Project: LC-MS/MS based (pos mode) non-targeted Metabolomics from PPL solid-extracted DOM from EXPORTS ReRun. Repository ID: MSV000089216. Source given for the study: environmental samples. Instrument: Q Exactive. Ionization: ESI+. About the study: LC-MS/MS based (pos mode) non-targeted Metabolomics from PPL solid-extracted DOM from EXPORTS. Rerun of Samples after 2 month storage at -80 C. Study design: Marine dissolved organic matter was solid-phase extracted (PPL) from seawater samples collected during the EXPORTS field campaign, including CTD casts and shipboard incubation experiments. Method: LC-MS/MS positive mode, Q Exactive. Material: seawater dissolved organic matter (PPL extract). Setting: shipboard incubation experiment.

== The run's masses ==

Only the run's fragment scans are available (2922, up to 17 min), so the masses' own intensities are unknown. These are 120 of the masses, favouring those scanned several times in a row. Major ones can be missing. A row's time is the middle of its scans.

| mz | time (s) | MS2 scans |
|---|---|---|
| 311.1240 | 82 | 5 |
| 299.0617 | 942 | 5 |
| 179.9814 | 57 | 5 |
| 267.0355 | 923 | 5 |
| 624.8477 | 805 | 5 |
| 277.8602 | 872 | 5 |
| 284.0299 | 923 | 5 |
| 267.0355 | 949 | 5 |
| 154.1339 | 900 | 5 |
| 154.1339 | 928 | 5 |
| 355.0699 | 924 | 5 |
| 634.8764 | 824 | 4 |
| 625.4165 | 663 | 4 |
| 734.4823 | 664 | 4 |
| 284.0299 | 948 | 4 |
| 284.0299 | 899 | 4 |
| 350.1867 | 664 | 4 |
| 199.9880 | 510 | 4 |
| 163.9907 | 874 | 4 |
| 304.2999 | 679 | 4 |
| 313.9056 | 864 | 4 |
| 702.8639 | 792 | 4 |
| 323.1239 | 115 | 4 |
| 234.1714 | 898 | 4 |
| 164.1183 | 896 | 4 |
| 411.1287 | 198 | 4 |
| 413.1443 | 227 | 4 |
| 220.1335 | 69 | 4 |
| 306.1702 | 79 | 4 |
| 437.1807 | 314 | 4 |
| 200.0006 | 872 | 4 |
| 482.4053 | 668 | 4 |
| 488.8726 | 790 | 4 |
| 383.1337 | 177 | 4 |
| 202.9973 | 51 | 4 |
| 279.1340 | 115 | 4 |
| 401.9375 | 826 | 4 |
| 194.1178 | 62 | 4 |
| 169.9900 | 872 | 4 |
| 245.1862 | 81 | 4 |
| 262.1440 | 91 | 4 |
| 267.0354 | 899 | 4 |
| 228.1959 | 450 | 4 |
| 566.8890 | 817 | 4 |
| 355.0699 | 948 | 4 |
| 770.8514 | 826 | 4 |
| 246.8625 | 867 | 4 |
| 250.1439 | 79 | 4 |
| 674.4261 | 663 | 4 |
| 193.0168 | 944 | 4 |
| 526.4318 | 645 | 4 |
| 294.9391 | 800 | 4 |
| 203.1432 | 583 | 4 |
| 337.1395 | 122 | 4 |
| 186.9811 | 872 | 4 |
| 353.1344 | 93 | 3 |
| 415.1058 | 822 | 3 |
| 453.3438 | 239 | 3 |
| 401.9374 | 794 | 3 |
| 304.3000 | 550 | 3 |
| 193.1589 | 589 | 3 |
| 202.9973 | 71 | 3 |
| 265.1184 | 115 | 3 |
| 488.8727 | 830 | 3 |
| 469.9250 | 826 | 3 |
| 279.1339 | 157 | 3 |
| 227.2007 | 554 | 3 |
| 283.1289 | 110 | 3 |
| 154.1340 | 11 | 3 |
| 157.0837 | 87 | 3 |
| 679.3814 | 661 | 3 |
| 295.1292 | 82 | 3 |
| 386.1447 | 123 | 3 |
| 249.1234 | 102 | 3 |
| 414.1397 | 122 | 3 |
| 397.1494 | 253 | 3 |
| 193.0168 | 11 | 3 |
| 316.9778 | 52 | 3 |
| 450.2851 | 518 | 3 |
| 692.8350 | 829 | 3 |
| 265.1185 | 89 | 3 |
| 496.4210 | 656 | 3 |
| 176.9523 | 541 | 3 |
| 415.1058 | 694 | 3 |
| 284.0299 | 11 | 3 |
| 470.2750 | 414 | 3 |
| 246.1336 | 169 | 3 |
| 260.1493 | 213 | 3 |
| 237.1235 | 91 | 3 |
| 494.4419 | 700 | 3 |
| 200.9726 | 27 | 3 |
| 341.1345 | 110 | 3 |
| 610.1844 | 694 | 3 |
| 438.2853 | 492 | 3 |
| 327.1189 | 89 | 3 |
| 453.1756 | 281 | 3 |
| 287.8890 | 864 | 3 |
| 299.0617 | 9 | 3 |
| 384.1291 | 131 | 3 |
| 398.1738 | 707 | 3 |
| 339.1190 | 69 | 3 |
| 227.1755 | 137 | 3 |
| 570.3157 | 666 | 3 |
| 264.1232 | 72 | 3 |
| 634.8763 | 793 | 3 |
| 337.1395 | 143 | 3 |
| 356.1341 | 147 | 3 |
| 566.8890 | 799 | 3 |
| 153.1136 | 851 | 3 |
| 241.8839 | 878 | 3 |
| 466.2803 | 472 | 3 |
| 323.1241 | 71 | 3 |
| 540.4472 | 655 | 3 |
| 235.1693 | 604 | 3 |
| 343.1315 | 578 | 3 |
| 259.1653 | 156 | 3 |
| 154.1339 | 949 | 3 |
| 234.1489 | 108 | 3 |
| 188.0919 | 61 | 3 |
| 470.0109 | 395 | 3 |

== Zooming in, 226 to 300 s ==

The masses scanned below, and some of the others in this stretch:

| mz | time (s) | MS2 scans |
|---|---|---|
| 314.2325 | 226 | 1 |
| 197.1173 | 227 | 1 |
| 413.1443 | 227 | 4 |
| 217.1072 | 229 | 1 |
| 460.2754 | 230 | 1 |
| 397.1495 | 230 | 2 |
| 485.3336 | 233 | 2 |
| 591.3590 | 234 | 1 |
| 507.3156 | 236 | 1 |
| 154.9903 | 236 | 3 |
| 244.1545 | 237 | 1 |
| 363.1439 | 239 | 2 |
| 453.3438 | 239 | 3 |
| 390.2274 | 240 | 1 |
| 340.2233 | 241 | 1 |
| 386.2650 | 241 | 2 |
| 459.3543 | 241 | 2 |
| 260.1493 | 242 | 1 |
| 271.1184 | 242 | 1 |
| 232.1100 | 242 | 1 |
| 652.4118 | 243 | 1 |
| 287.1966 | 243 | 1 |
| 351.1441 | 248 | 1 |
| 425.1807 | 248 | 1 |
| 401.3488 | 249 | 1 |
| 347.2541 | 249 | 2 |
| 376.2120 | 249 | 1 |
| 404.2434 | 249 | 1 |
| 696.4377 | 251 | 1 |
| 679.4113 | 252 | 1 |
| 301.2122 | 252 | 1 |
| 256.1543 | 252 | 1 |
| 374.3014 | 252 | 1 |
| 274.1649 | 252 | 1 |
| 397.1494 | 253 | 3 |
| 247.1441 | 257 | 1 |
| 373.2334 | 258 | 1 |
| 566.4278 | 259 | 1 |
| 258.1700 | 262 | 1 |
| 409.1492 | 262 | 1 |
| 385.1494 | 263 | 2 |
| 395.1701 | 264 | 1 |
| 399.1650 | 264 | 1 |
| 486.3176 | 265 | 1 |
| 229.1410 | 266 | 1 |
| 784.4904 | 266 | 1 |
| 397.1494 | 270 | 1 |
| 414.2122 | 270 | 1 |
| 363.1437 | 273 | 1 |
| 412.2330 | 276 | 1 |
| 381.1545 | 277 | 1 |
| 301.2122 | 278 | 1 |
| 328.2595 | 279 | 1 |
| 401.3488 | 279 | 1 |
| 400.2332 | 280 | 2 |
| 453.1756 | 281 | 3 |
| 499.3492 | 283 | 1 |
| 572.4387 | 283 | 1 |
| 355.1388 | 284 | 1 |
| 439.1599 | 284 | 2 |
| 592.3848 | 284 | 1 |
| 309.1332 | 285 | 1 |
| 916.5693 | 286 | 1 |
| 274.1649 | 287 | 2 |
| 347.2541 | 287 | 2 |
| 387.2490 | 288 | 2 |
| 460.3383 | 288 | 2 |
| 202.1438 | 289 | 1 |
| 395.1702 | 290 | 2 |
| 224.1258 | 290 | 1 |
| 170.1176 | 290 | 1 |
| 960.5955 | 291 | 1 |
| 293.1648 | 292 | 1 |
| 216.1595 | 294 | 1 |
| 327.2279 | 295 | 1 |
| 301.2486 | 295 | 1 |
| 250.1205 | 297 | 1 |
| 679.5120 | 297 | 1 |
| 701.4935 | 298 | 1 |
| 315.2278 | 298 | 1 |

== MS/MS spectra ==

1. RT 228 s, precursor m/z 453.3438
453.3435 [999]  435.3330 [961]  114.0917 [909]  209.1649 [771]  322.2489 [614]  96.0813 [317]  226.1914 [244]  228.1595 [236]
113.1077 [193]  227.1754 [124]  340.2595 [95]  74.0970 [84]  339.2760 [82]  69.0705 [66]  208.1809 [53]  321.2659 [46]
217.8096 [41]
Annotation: Composition C24H45N4O4+; not identified further.
Peak formulas, by exact mass:
  453.3435: precursor
  339.2760: C18H35N4O2+ (C6H10O2 lost)
  321.2659: C18H33N4O+ (C6H12O3 lost)
  228.1595: C12H22NO3+
  227.1754: C12H23N2O2+
  226.1914: C12H24N3O+
  209.1649: C12H21N2O+
  208.1809: C12H22N3+
  114.0917: C6H12NO+
  113.1077: C6H13N2+
  96.0813: C6H10N+
  74.0970: C4H12N+
  69.0705: C5H9+

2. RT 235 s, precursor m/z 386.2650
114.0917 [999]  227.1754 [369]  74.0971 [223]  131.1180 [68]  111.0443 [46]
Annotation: Likely formula C19H35N3O5 ([M+H]+, ion C19H36N3O5+).
Peak formulas, by exact mass:
  227.1754: C12H23N2O2+ (C7H13NO3 lost)
  131.1180: C6H15N2O+
  114.0917: C6H12NO+
  111.0443: C6H7O2+
  74.0971: C4H12N+

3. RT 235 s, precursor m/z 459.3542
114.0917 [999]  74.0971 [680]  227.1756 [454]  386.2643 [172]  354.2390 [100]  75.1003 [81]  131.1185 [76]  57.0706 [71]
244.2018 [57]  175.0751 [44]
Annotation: By mass alone: 131.1185 C6H15N2O+, 114.0917 C6H12NO+, 74.0971 C4H12N+. Ranked ion formulas (unconfirmed): C23H47N4O5+, score 0.15.

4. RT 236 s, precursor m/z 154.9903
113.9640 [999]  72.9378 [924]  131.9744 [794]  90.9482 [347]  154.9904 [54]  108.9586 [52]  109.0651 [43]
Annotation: Likely inorganic or metal-containing ion.

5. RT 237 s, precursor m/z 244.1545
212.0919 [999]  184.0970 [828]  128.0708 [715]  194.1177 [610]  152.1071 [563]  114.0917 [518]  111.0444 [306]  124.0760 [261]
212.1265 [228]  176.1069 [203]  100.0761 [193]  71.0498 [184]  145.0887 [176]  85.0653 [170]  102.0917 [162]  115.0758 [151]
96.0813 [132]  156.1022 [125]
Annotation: Composition C12H22NO4+; not identified further.
Peak formulas, by exact mass:
  194.1177: C11H16NO2+
  184.0970: C9H14NO3+ (C3H8O lost)
  176.1069: C11H14NO+
  156.1022: C8H14NO2+ (C4H8O2 lost)
  152.1071: C9H14NO+ (C3H8O3 lost)
  145.0887: C10H11N+•
  128.0708: C6H10NO2+ (C6H12O2 lost)
  124.0760: C7H10NO+ (C5H12O3 lost)
  115.0758: C6H11O2+ (C6H11NO2 lost)
  114.0917: C6H12NO+ (C6H10O3 lost)
  111.0444: C6H7O2+ (C6H15NO2 lost)
  102.0917: C5H12NO+ (C7H10O3 lost)
  100.0761: C5H10NO+ (C7H12O3 lost)
  96.0813: C6H10N+ (C6H12O4 lost)
  85.0653: C5H9O+ (C7H13NO3 lost)
  71.0498: C4H7O+ (C8H15NO3 lost)

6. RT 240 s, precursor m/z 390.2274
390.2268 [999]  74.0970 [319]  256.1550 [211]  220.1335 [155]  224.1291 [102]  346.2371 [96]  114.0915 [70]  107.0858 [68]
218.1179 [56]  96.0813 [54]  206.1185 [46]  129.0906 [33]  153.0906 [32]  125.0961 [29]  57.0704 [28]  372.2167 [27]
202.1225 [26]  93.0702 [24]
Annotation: Composition C22H32NO5+; not identified further.
Peak formulas, by exact mass:
  390.2268: precursor
  256.1550: C13H22NO4+ (C9H10O lost)
  224.1291: C12H18NO3+ (C10H14O2 lost)
  220.1335: C13H18NO2+ (C9H14O3 lost)
  218.1179: C13H16NO2+ (C9H16O3 lost)
  206.1185: C12H16NO2+ (C10H16O3 lost)
  202.1225: C13H16NO+ (C9H16O4 lost)
  153.0906: C9H13O2+
  129.0906: C7H13O2+
  125.0961: C8H13O+
  114.0915: C6H12NO+
  107.0858: C8H11+
  96.0813: C6H10N+
  93.0702: C7H9+
  74.0970: C4H12N+
  57.0704: C4H9+

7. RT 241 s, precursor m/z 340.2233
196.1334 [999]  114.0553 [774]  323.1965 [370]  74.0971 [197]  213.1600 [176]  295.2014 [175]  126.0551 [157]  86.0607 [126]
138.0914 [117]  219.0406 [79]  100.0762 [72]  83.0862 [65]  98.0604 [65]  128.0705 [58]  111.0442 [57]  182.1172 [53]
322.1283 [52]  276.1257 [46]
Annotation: Ion formula probably C17H30N3O4+.
Peak formulas, by exact mass:
  213.1600: C11H21N2O2+ (C6H9NO2 lost)
  196.1334: C11H18NO2+ (C6H12N2O2 lost)
  182.1172: C10H16NO2+ (C7H14N2O2 lost)
  138.0914: C8H12NO+
  128.0705: C6H10NO2+
  126.0551: C6H8NO2+
  114.0553: C5H8NO2+
  111.0442: C6H7O2+
  100.0762: C5H10NO+
  98.0604: C5H8NO+
  86.0607: C4H8NO+
  83.0862: C6H11+
  74.0971: C4H12N+

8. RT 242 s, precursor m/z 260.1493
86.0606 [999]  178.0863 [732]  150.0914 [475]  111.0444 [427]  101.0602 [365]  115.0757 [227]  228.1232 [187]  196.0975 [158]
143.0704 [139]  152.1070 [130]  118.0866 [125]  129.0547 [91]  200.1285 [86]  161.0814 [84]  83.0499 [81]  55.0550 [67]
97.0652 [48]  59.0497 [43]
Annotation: Likely formula C12H21NO5 ([M+H]+, ion C12H22NO5+).
Peak formulas, by exact mass:
  228.1232: C11H18NO4+ (CH4O lost)
  200.1285: C10H18NO3+ (C2H4O2 lost)
  196.0975: C10H14NO3+
  178.0863: C10H12NO2+
  161.0814: C7H13O4+ (C5H9NO lost)
  152.1070: C9H14NO+ (C3H8O4 lost)
  150.0914: C9H12NO+
  143.0704: C7H11O3+ (C5H11NO2 lost)
  129.0547: C6H9O3+ (C6H13NO2 lost)
  118.0866: C5H12NO2+ (C7H10O3 lost)
  115.0757: C6H11O2+ (C6H11NO3 lost)
  111.0444: C6H7O2+ (C6H15NO3 lost)
  101.0602: C5H9O2+ (C7H13NO3 lost)
  97.0652: C6H9O+ (C6H13NO4 lost)
  86.0606: C4H8NO+ (C8H14O4 lost)
  83.0499: C5H7O+ (C7H15NO4 lost)
  59.0497: C3H7O+
  55.0550: C4H7+

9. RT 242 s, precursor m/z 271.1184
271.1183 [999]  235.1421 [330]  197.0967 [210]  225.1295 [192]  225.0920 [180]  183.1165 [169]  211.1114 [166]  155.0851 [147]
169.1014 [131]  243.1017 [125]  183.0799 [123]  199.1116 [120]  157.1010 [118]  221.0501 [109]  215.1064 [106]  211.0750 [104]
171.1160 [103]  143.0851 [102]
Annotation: Composition C11H21ClN2NaO2+; not identified further. Another ion of the same compound would help confirm this.

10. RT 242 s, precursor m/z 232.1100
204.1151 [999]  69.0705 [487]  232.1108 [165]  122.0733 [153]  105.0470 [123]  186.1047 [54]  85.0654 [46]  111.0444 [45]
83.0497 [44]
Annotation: Composition C11H19ClNO2+; not identified further.
Peak formulas, by exact mass:
  232.1108: precursor
  204.1151: C10H19ClNO+ (CO lost)
  186.1047: C10H17ClN+ (CH2O2 lost)
  122.0733: C5H13ClN+ (C6H6O2 lost)
  111.0444: C6H7O2+ (C5H12ClN lost)
  105.0470: C5H10Cl+ (C6H9NO2 lost)
  85.0654: C5H9O+ (C6H10ClNO lost)
  83.0497: C5H7O+ (C6H12ClNO lost)
  69.0705: C5H9+ (C6H10ClNO2 lost)

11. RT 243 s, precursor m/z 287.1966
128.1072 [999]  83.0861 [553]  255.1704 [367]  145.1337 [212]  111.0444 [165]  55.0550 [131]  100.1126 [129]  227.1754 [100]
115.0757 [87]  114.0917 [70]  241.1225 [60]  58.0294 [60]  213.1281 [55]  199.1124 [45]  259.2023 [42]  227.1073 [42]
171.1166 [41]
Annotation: Likely formula C14H26N2O4 ([M+H]+, ion C14H27N2O4+).
Peak formulas, by exact mass:
  259.2023: C13H27N2O3+ (CO lost)
  255.1704: C13H23N2O3+ (CH4O lost)
  227.1754: C12H23N2O2+ (C2H4O2 lost)
  171.1166: C13H15+
  145.1337: C7H17N2O+ (C7H10O3 lost)
  128.1072: C7H14NO+ (C7H13NO3 lost)
  115.0757: C6H11O2+ (C8H16N2O2 lost)
  114.0917: C6H12NO+ (C8H15NO3 lost)
  111.0444: C6H7O2+ (C8H20N2O2 lost)
  100.1126: C6H14N+ (C8H13NO4 lost)
  83.0861: C6H11+
  58.0294: C2H4NO+
  55.0550: C4H7+

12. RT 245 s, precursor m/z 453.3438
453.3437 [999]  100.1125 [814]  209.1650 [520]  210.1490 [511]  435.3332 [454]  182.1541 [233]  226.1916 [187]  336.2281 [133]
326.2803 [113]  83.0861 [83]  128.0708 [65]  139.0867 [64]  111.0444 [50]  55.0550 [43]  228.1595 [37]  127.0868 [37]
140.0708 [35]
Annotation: Composition C24H45N4O4+; not identified further.
Peak formulas, by exact mass:
  453.3437: precursor
  435.3332: C24H43N4O3+ (H2O lost)
  326.2803: C18H36N3O2+ (C6H9NO2 lost)
  228.1595: C12H22NO3+
  226.1916: C12H24N3O+
  210.1490: C12H20NO2+
  209.1650: C12H21N2O+
  182.1541: C11H20NO+
  140.0708: C7H10NO2+
  139.0867: C7H11N2O+
  128.0708: C6H10NO2+
  127.0868: C6H11N2O+
  111.0444: C6H7O2+
  100.1125: C6H14N+
  83.0861: C6H11+
  55.0550: C4H7+

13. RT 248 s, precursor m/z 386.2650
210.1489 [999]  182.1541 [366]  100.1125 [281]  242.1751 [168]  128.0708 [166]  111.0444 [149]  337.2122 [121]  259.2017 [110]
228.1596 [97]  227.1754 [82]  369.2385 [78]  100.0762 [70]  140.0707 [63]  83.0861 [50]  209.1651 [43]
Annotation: Composition C19H36N3O5+; not identified further.
Peak formulas, by exact mass:
  369.2385: C19H33N2O5+ (NH3 lost)
  337.2122: C18H29N2O4+
  259.2017: C13H27N2O3+ (C6H9NO2 lost)
  242.1751: C13H24NO3+ (C6H12N2O2 lost)
  228.1596: C12H22NO3+ (C7H14N2O2 lost)
  227.1754: C12H23N2O2+ (C7H13NO3 lost)
  210.1489: C12H20NO2+ (C7H16N2O3 lost)
  209.1651: C12H21N2O+ (C7H15NO4 lost)
  182.1541: C11H20NO+
  140.0707: C7H10NO2+
  128.0708: C6H10NO2+
  111.0444: C6H7O2+
  100.1125: C6H14N+
  100.0762: C5H10NO+
  83.0861: C6H11+

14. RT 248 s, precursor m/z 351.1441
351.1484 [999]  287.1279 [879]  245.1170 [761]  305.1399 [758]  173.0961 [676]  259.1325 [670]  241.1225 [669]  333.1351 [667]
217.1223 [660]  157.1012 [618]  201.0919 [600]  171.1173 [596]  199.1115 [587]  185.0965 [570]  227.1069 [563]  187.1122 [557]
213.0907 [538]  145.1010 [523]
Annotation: Likely formula C18H22O7 ([M+H]+, ion C18H23O7+).
Peak formulas, by exact mass:
  351.1484: precursor
  333.1351: C18H21O6+ (H2O lost)
  305.1399: C17H21O5+ (CH2O2 lost)
  287.1279: C17H19O4+ (CH2O2 + H2O lost)
  245.1170: C15H17O3+ (C3H6O4 lost)
  241.1225: C16H17O2+ (C2H6O5 lost)
  227.1069: C15H15O2+ (C3H8O5 lost)
  217.1223: C14H17O2+ (C4H6O5 lost)
  213.0907: C14H13O2+ (C4H10O5 lost)
  201.0919: C13H13O2+ (C5H10O5 lost)
  199.1115: C14H15O+ (C4H8O6 lost)
  187.1122: C13H15O+ (C5H8O6 lost)
  185.0965: C13H13O+ (C5H10O6 lost)
  173.0961: C12H13O+ (C6H10O6 lost)
  171.1173: C13H15+ (C5H8O7 lost)
  157.1012: C12H13+ (C6H10O7 lost)
  145.1010: C11H13+

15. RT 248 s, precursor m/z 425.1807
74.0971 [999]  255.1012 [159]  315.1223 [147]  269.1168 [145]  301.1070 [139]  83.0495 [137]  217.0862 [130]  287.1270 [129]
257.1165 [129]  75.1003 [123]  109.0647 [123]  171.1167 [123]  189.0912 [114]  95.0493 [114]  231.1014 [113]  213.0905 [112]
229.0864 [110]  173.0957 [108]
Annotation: Likely formula C21H28O9 ([M+H]+, ion C21H29O9+).

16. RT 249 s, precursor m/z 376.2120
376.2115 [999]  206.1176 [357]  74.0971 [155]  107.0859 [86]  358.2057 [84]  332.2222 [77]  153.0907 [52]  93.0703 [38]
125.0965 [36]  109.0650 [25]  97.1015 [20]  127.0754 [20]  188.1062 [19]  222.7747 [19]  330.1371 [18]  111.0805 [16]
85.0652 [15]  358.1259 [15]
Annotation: Composition C21H30NO5+; not identified further.
Peak formulas, by exact mass:
  376.2115: precursor
  332.2222: C20H30NO3+ (CO2 lost)
  206.1176: C12H16NO2+ (C9H14O3 lost)
  153.0907: C9H13O2+
  127.0754: C7H11O2+
  125.0965: C8H13O+
  111.0805: C7H11O+
  109.0650: C7H9O+
  107.0859: C8H11+
  97.1015: C7H13+
  93.0703: C7H9+
  85.0652: C5H9O+
  74.0971: C4H12N+

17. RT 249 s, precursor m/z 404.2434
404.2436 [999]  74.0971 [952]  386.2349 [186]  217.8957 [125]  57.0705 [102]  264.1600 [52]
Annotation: Ion formula probably C23H34NO5+. Another ion of the same compound would help confirm this.
Peak formulas, by exact mass:
  404.2436: precursor
  386.2349: C23H32NO4+ (H2O lost)
  264.1600: C15H22NO3+ (C8H12O2 lost)
  74.0971: C4H12N+
  57.0705: C4H9+

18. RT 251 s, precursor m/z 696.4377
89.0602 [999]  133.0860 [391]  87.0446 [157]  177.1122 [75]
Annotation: Likely HO-PEG15-OH, OCCOCCOCCOCCOCCOCCOCCOCCOCCOCCOCCOCCOCCOCCOCCO (C30H62O16, [M+NH4]+). Class: Organooxygen compounds.
Peak formulas, by exact mass:
  177.1122: C8H17O4+ from *CCOCCOCCOCCO
  133.0860: C6H13O3+ from *CCOCCOCCO
  89.0602: C4H9O2+ from *CCOCCO
  87.0446: C4H7O2+
Structure candidates for C30H62O16 [M+NH4]+, most likely first:
  HO-PEG15-OH, OCCOCCOCCOCCOCCOCCOCCOCCOCCOCCOCCOCCOCCOCCOCCO 0.89
  other 0.11

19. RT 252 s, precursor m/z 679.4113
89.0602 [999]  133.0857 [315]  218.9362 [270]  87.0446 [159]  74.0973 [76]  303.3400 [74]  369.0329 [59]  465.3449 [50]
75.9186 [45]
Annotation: Elutes with scan 18, and together they fit one molecule, C30H62O16, as [M+NH4]+ there and [M+H]+ here. Tentatively HO-PEG15-OH, OCCOCCOCCOCCOCCOCCOCCOCCOCCOCCOCCOCCOCCOCCOCCO (C30H62O16, [M+H]+). Class: Organooxygen compounds.
Peak formulas, by exact mass:
  465.3449: C24H49O8+
  133.0857: C6H13O3+
  89.0602: C4H9O2+
  87.0446: C4H7O2+
Structure candidates for C30H62O16 [M+H]+, most likely first:
  HO-PEG15-OH, OCCOCCOCCOCCOCCOCCOCCOCCOCCOCCOCCOCCOCCOCCOCCO 0.59
  other 0.41

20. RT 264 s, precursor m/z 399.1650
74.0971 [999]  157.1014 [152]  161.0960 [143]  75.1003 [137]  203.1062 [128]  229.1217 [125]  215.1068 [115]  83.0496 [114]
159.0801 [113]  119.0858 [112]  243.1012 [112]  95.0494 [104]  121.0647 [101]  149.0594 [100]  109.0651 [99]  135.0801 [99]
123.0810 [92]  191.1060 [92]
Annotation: Ion formula probably C19H27O9+.

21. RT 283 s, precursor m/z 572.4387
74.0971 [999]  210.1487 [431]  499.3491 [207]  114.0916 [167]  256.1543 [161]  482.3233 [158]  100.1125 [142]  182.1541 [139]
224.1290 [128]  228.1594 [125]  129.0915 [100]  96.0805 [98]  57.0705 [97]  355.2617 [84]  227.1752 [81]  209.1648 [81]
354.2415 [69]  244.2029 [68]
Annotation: Ion formula probably C29H58N5O6+. Another ion of the same compound would help confirm this.
Peak formulas, by exact mass:
  499.3491: C25H47N4O6+ (C4H11N lost)
  256.1543: C13H22NO4+
  244.2029: C12H26N3O2+
  228.1594: C12H22NO3+
  227.1752: C12H23N2O2+
  224.1290: C12H18NO3+
  210.1487: C12H20NO2+
  209.1648: C12H21N2O+
  182.1541: C11H20NO+
  129.0915: C7H13O2+
  114.0916: C6H12NO+
  100.1125: C6H14N+
  96.0805: C6H10N+
  74.0971: C4H12N+
  57.0705: C4H9+

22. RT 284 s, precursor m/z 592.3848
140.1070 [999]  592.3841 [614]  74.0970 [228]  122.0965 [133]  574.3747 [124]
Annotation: Composition C33H54NO8+; not identified further.
Peak formulas, by exact mass:
  592.3841: precursor
  574.3747: C33H52NO7+ (H2O lost)
  140.1070: C8H14NO+
  122.0965: C8H12N+
  74.0970: C4H12N+

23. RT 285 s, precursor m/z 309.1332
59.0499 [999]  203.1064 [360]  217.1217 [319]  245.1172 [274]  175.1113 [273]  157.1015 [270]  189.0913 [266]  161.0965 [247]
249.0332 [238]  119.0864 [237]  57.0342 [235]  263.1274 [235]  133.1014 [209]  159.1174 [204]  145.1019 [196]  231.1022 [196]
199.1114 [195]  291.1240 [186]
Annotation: Likely formula C16H20O6 ([M+H]+, ion C16H21O6+).
Peak formulas, by exact mass:
  291.1240: C16H19O5+ (H2O lost)
  245.1172: C15H17O3+ (CH2O2 + H2O lost)
  231.1022: C14H15O3+ (C2H6O3 lost)
  203.1064: C13H15O2+ (C3H6O4 lost)
  199.1114: C14H15O+ (C2H6O5 lost)
  189.0913: C12H13O2+ (C4H8O4 lost)
  175.1113: C12H15O+ (C4H6O5 lost)
  161.0965: C11H13O+ (C5H8O5 lost)
  159.1174: C12H15+ (C4H6O6 lost)
  157.1015: C12H13+ (C4H8O6 lost)
  145.1019: C11H13+ (C5H8O6 lost)
  133.1014: C10H13+ (C6H8O6 lost)
  119.0864: C9H11+ (C7H10O6 lost)
  59.0499: C3H7O+
  57.0342: C3H5O+

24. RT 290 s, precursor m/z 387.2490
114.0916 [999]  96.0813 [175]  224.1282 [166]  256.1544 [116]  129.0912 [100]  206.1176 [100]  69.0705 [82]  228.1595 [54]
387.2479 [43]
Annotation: Likely formula C19H34N2O6 ([M+H]+, ion C19H35N2O6+).
Peak formulas, by exact mass:
  387.2479: precursor
  256.1544: C13H22NO4+ (C6H13NO2 lost)
  228.1595: C12H22NO3+ (C7H13NO3 lost)
  224.1282: C12H18NO3+ (C7H17NO3 lost)
  206.1176: C12H16NO2+
  129.0912: C7H13O2+
  114.0916: C6H12NO+
  96.0813: C6H10N+
  69.0705: C5H9+

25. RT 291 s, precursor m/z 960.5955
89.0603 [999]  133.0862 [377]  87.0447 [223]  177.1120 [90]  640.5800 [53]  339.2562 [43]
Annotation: Likely OCCOCCOCCOCCOCCOCCOCCOCCOCCOCCOCCOCCOCCOCCOCCOCCOCCOCCOCCOCCOCCO (C42H86O22, [M+NH4]+). Class: Organooxygen compounds.
Peak formulas, by exact mass:
  177.1120: C8H17O4+ from *CCOCCOCCOCCO
  133.0862: C6H13O3+ from *CCOCCOCCO
  89.0603: C4H9O2+ from *CCOCCO
  87.0447: C4H7O2+
Structure candidates for C42H86O22 [M+NH4]+, most likely first:
  OCCOCCOCCOCCOCCOCCOCCOCCOCCOCCOCCOCCOCCOCCOCCOCCOCCOCCOCCOCCOCCO 0.76
  other 0.24

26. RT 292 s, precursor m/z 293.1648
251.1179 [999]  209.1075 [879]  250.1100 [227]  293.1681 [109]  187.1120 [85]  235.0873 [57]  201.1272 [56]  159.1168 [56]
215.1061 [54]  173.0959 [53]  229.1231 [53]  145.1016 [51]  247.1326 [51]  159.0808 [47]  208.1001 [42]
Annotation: Ion formula probably C19H21N2O+.
Peak formulas, by exact mass:
  293.1681: precursor
  251.1179: C16H15N2O+ (C3H6 lost)
  250.1100: C16H14N2O+•
  235.0873: C15H11N2O+ (C4H10 lost)
  209.1075: C14H13N2+ (C5H8O lost)
  201.1272: C14H17O+ (C5H4N2 lost)
  187.1120: C13H15O+ (C6H6N2 lost)
  173.0959: C12H13O+ (C7H8N2 lost)
  159.1168: C12H15+ (C7H6N2O lost)
  159.0808: C11H11O+ (C8H10N2 lost)
  145.1016: C11H13+ (C8H8N2O lost)

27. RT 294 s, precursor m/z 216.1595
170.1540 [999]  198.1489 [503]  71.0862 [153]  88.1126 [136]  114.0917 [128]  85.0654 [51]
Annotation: Likely formula C11H21NO3 ([M+H]+, ion C11H22NO3+). Class: Fatty Acyls.
Peak formulas, by exact mass:
  198.1489: C11H20NO2+ (H2O lost)
  170.1540: C10H20NO+ (CH2O2 lost)
  114.0917: C6H12NO+ (C5H10O2 lost)
  88.1126: C5H14N+ (C6H8O3 lost)
  85.0654: C5H9O+ (C6H13NO2 lost)
  71.0862: C5H11+ (C6H11NO3 lost)
Structure candidates for C11H21NO3 [M+H]+, most likely first:
  6-oxo-6-(pentylamino)hexanoic acid, CCCCCNC(=O)CCCCC(=O)O 0.39
  6-(3-methylbutylamino)-6-oxohexanoic acid, CC(C)CCNC(=O)CCCCC(=O)O 0.19
  6-(2-methylbutylamino)-6-oxohexanoic acid, CCC(C)CNC(=O)CCCCC(=O)O 0.09
  other 0.33

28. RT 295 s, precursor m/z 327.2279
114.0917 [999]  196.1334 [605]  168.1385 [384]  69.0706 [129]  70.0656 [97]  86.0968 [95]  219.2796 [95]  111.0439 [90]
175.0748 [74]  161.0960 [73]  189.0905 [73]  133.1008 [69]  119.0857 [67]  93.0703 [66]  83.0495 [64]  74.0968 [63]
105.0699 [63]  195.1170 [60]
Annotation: Likely formula C17H30N2O4 ([M+H]+, ion C17H31N2O4+).
Peak formulas, by exact mass:
  196.1334: C11H18NO2+ (C6H13NO2 lost)
  195.1170: C15H15+
  168.1385: C10H18NO+ (C7H13NO3 lost)
  161.0960: C11H13O+
  133.1008: C10H13+ (C7H18N2O4 lost)
  119.0857: C9H11+
  114.0917: C6H12NO+
  111.0439: C6H7O2+
  105.0699: C8H9+
  93.0703: C7H9+
  86.0968: C5H12N+
  83.0495: C5H7O+
  74.0968: C4H12N+
  70.0656: C4H8N+
  69.0706: C5H9+

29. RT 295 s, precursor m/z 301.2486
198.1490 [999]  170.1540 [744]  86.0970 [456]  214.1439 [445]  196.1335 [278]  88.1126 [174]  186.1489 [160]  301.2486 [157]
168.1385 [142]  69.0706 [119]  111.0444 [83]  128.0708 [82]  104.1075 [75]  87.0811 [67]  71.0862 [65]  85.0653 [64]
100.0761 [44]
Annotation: Composition C16H33N2O3+; not identified further.
Peak formulas, by exact mass:
  301.2486: precursor
  214.1439: C11H20NO3+ (C5H13N lost)
  198.1490: C11H20NO2+ (C5H13NO lost)
  186.1489: C10H20NO2+ (C6H13NO lost)
  170.1540: C10H20NO+ (C6H13NO2 lost)
  168.1385: C10H18NO+ (C6H15NO2 lost)
  128.0708: C6H10NO2+ (C10H23NO lost)
  111.0444: C6H7O2+
  104.1075: C5H14NO+ (C11H19NO2 lost)
  100.0761: C5H10NO+
  88.1126: C5H14N+
  87.0811: C5H11O+
  86.0970: C5H12N+
  85.0653: C5H9O+
  71.0862: C5H11+
  69.0706: C5H9+

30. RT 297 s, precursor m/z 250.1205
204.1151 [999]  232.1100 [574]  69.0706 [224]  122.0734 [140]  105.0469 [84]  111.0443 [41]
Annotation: Likely formula C11H20ClNO3 ([M+H]+, ion C11H21ClNO3+).
Peak formulas, by exact mass:
  232.1100: C11H19ClNO2+ (H2O lost)
  204.1151: C10H19ClNO+ (CH2O2 lost)
  122.0734: C5H13ClN+ (C6H8O3 lost)
  111.0443: C6H7O2+
  105.0469: C5H10Cl+ (C6H11NO3 lost)
  69.0706: C5H9+ (C6H12ClNO3 lost)
Structure candidates for C11H20ClNO3 [M+H]+, most likely first:
  O=C(O)CCCCC(=O)NCCCCCCl (in silico) 0.21
  other 0.79

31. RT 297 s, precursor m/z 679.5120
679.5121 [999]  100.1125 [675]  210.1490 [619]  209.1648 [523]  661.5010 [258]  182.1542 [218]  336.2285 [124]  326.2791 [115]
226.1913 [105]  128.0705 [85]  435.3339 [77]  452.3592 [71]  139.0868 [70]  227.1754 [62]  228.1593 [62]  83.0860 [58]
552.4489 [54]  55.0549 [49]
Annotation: Tentatively O=C1CCCCC(=O)NCCCCCCNC(=O)CCCCC(=O)NCCCCCCNC(=O)CCCCC(=O)NCCCCCCN1 or a related isomer (C36H66N6O6, [M+H]+).
Peak formulas, by exact mass:
  679.5121: precursor
  552.4489: C30H58N5O4+ (C6H9NO2 lost)
  435.3339: C24H43N4O3+
  336.2285: C18H30N3O3+
  228.1593: C12H22NO3+
  227.1754: C12H23N2O2+
  226.1913: C12H24N3O+
  210.1490: C12H20NO2+
  209.1648: C12H21N2O+
  182.1542: C11H20NO+
  139.0868: C7H11N2O+
  128.0705: C6H10NO2+
  100.1125: C6H14N+
  83.0860: C6H11+
  55.0549: C4H7+
Structure candidates for C36H66N6O6 [M+H]+, most likely first:
  O=C1CCCCC(=O)NCCCCCCNC(=O)CCCCC(=O)NCCCCCCNC(=O)CCCCC(=O)NCCCCCCN1 0.35
  other 0.65

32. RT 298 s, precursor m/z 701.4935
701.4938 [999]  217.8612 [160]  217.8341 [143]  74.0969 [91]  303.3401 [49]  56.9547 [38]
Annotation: Appears at about the same time as scan 31, and together they fit one molecule, C36H66N6O6, as [M+H]+ there and [M+Na]+ here. So this ion is probably C36H66N6NaO6+.

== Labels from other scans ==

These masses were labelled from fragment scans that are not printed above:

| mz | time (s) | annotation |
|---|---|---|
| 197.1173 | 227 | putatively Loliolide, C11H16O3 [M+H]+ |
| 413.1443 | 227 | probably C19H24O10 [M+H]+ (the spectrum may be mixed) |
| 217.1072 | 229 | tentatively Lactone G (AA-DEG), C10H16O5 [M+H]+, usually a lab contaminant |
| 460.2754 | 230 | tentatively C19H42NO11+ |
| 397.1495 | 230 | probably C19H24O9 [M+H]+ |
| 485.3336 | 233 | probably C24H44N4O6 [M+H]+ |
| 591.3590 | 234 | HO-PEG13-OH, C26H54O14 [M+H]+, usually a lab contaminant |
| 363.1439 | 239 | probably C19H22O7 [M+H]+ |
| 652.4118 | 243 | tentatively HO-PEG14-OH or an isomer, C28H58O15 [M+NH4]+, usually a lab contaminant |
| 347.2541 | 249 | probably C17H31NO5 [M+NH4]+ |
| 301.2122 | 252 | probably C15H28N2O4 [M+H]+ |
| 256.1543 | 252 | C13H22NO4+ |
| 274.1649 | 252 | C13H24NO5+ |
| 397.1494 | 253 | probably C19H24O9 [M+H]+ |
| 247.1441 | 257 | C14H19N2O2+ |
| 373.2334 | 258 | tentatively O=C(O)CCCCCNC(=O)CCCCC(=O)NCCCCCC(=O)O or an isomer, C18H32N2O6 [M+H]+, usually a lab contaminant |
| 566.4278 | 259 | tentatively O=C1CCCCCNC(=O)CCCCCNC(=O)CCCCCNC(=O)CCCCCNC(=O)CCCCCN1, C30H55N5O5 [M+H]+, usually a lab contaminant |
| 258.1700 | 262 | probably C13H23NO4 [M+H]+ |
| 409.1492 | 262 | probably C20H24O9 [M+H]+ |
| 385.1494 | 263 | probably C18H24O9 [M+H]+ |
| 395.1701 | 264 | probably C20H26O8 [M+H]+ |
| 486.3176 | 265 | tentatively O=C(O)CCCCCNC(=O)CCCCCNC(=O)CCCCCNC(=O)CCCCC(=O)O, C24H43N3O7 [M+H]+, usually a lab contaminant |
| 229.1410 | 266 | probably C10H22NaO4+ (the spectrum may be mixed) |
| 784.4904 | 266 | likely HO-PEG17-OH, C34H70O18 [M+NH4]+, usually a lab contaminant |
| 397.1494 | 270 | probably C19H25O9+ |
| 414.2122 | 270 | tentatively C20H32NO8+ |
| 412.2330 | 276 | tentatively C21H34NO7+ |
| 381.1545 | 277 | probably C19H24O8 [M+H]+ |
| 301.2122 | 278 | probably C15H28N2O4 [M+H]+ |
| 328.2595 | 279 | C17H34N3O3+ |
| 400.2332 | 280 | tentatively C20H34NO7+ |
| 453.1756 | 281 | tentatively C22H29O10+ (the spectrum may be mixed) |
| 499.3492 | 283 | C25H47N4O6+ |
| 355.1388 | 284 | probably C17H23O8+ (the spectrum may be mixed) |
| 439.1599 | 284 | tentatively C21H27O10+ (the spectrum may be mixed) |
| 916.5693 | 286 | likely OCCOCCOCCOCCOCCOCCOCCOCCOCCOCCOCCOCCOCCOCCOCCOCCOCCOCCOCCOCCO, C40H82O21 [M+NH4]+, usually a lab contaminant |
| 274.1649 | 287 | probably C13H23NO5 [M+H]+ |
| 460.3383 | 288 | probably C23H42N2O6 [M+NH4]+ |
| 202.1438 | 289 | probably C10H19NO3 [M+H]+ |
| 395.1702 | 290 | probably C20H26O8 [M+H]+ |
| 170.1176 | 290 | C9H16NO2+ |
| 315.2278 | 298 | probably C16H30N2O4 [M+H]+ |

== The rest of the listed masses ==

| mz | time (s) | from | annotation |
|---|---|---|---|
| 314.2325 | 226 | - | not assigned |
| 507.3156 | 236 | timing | probably [M+Na]+ of the molecule that gives 485.3336 (C24H44N4O6) |
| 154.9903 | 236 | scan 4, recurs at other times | probably an inorganic or metal-containing ion (perhaps background, or a peak's tail) |
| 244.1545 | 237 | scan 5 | C12H22NO4+ |
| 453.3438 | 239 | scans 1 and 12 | C24H45N4O4+ |
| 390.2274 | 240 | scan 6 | C22H32NO5+ |
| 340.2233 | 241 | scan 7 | tentatively C17H30N3O4+ |
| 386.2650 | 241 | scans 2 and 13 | probably C19H35N3O5 [M+H]+ |
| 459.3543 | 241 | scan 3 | not assigned |
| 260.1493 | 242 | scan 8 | probably C12H21NO5 [M+H]+ |
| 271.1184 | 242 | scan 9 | probably C11H21ClN2NaO2+ |
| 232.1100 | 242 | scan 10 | C11H19ClNO2+ |
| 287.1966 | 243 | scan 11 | probably C14H26N2O4 [M+H]+ |
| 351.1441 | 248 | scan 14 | probably C18H22O7 [M+H]+ |
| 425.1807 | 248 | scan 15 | probably C21H28O9 [M+H]+ |
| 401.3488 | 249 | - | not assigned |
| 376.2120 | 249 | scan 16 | C21H30NO5+ |
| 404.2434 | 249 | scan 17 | tentatively C23H34NO5+ |
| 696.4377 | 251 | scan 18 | likely HO-PEG15-OH, C30H62O16 [M+NH4]+, usually a lab contaminant |
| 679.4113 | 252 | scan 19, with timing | probably [M+H]+ of the molecule that gives 696.4377 (likely HO-PEG15-OH), usually a lab contaminant |
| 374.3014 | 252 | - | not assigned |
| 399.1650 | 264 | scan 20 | tentatively C19H27O9+ |
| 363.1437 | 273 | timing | probably [M+H-H2O]+ of the molecule that gives 381.1545 (C19H24O8) |
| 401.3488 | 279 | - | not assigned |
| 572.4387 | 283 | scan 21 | tentatively C29H58N5O6+ |
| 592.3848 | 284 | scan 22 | C33H54NO8+ |
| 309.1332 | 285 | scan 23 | probably C16H20O6 [M+H]+ |
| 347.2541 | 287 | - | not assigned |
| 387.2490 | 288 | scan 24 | probably C19H34N2O6 [M+H]+ |
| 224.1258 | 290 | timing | probably [M+Na]+ of the molecule that gives 202.1438 (C10H19NO3) |
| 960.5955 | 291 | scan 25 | likely OCCOCCOCCOCCOCCOCCOCCOCCOCCOCCOCCOCCOCCOCCOCCOCCOCCOCCOCCOCCOCCO, C42H86O22 [M+NH4]+, usually a lab contaminant |
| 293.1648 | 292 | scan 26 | tentatively C19H21N2O+ |
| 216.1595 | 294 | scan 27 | probably C11H21NO3 [M+H]+ |
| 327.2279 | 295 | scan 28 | probably C17H30N2O4 [M+H]+ |
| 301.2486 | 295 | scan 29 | C16H33N2O3+ |
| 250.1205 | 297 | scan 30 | probably C11H20ClNO3 [M+H]+ |
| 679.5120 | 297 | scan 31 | tentatively O=C1CCCCC(=O)NCCCCCCNC(=O)CCCCC(=O)NCCCCCCNC(=O)CCCCC(=O)NCCCCCCN1 or an isomer, C36H66N6O6 [M+H]+, usually a lab contaminant |
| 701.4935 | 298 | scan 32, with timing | probably [M+Na]+ of the molecule that gives 679.5120 (C36H66N6O6), usually a lab contaminant |

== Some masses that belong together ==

- At 233 s, 2 masses probably come from one molecule, C24H44N4O6: 485.3336 [M+H]+ and 507.3156 [M+Na]+.
- At 251 s, 2 masses probably come from one molecule, likely HO-PEG15-OH (C30H62O16), usually a lab contaminant: 696.4377 [M+NH4]+ and 679.4113 [M+H]+.
- At 277 s, 2 masses probably come from one molecule, C19H24O8: 381.1545 [M+H]+ and 363.1437 [M+H-H2O]+.
- At 289 s, 2 masses probably come from one molecule, C10H19NO3: 202.1438 [M+H]+ and 224.1258 [M+Na]+.
- At 297 s, 2 masses probably come from one molecule, tentatively O=C1CCCCC(=O)NCCCCCCNC(=O)CCCCC(=O)NCCCCCCNC(=O)CCCCC(=O)NCCCCCCN1 or an isomer (C36H66N6O6), usually a lab contaminant: 679.5120 [M+H]+ and 701.4935 [M+Na]+.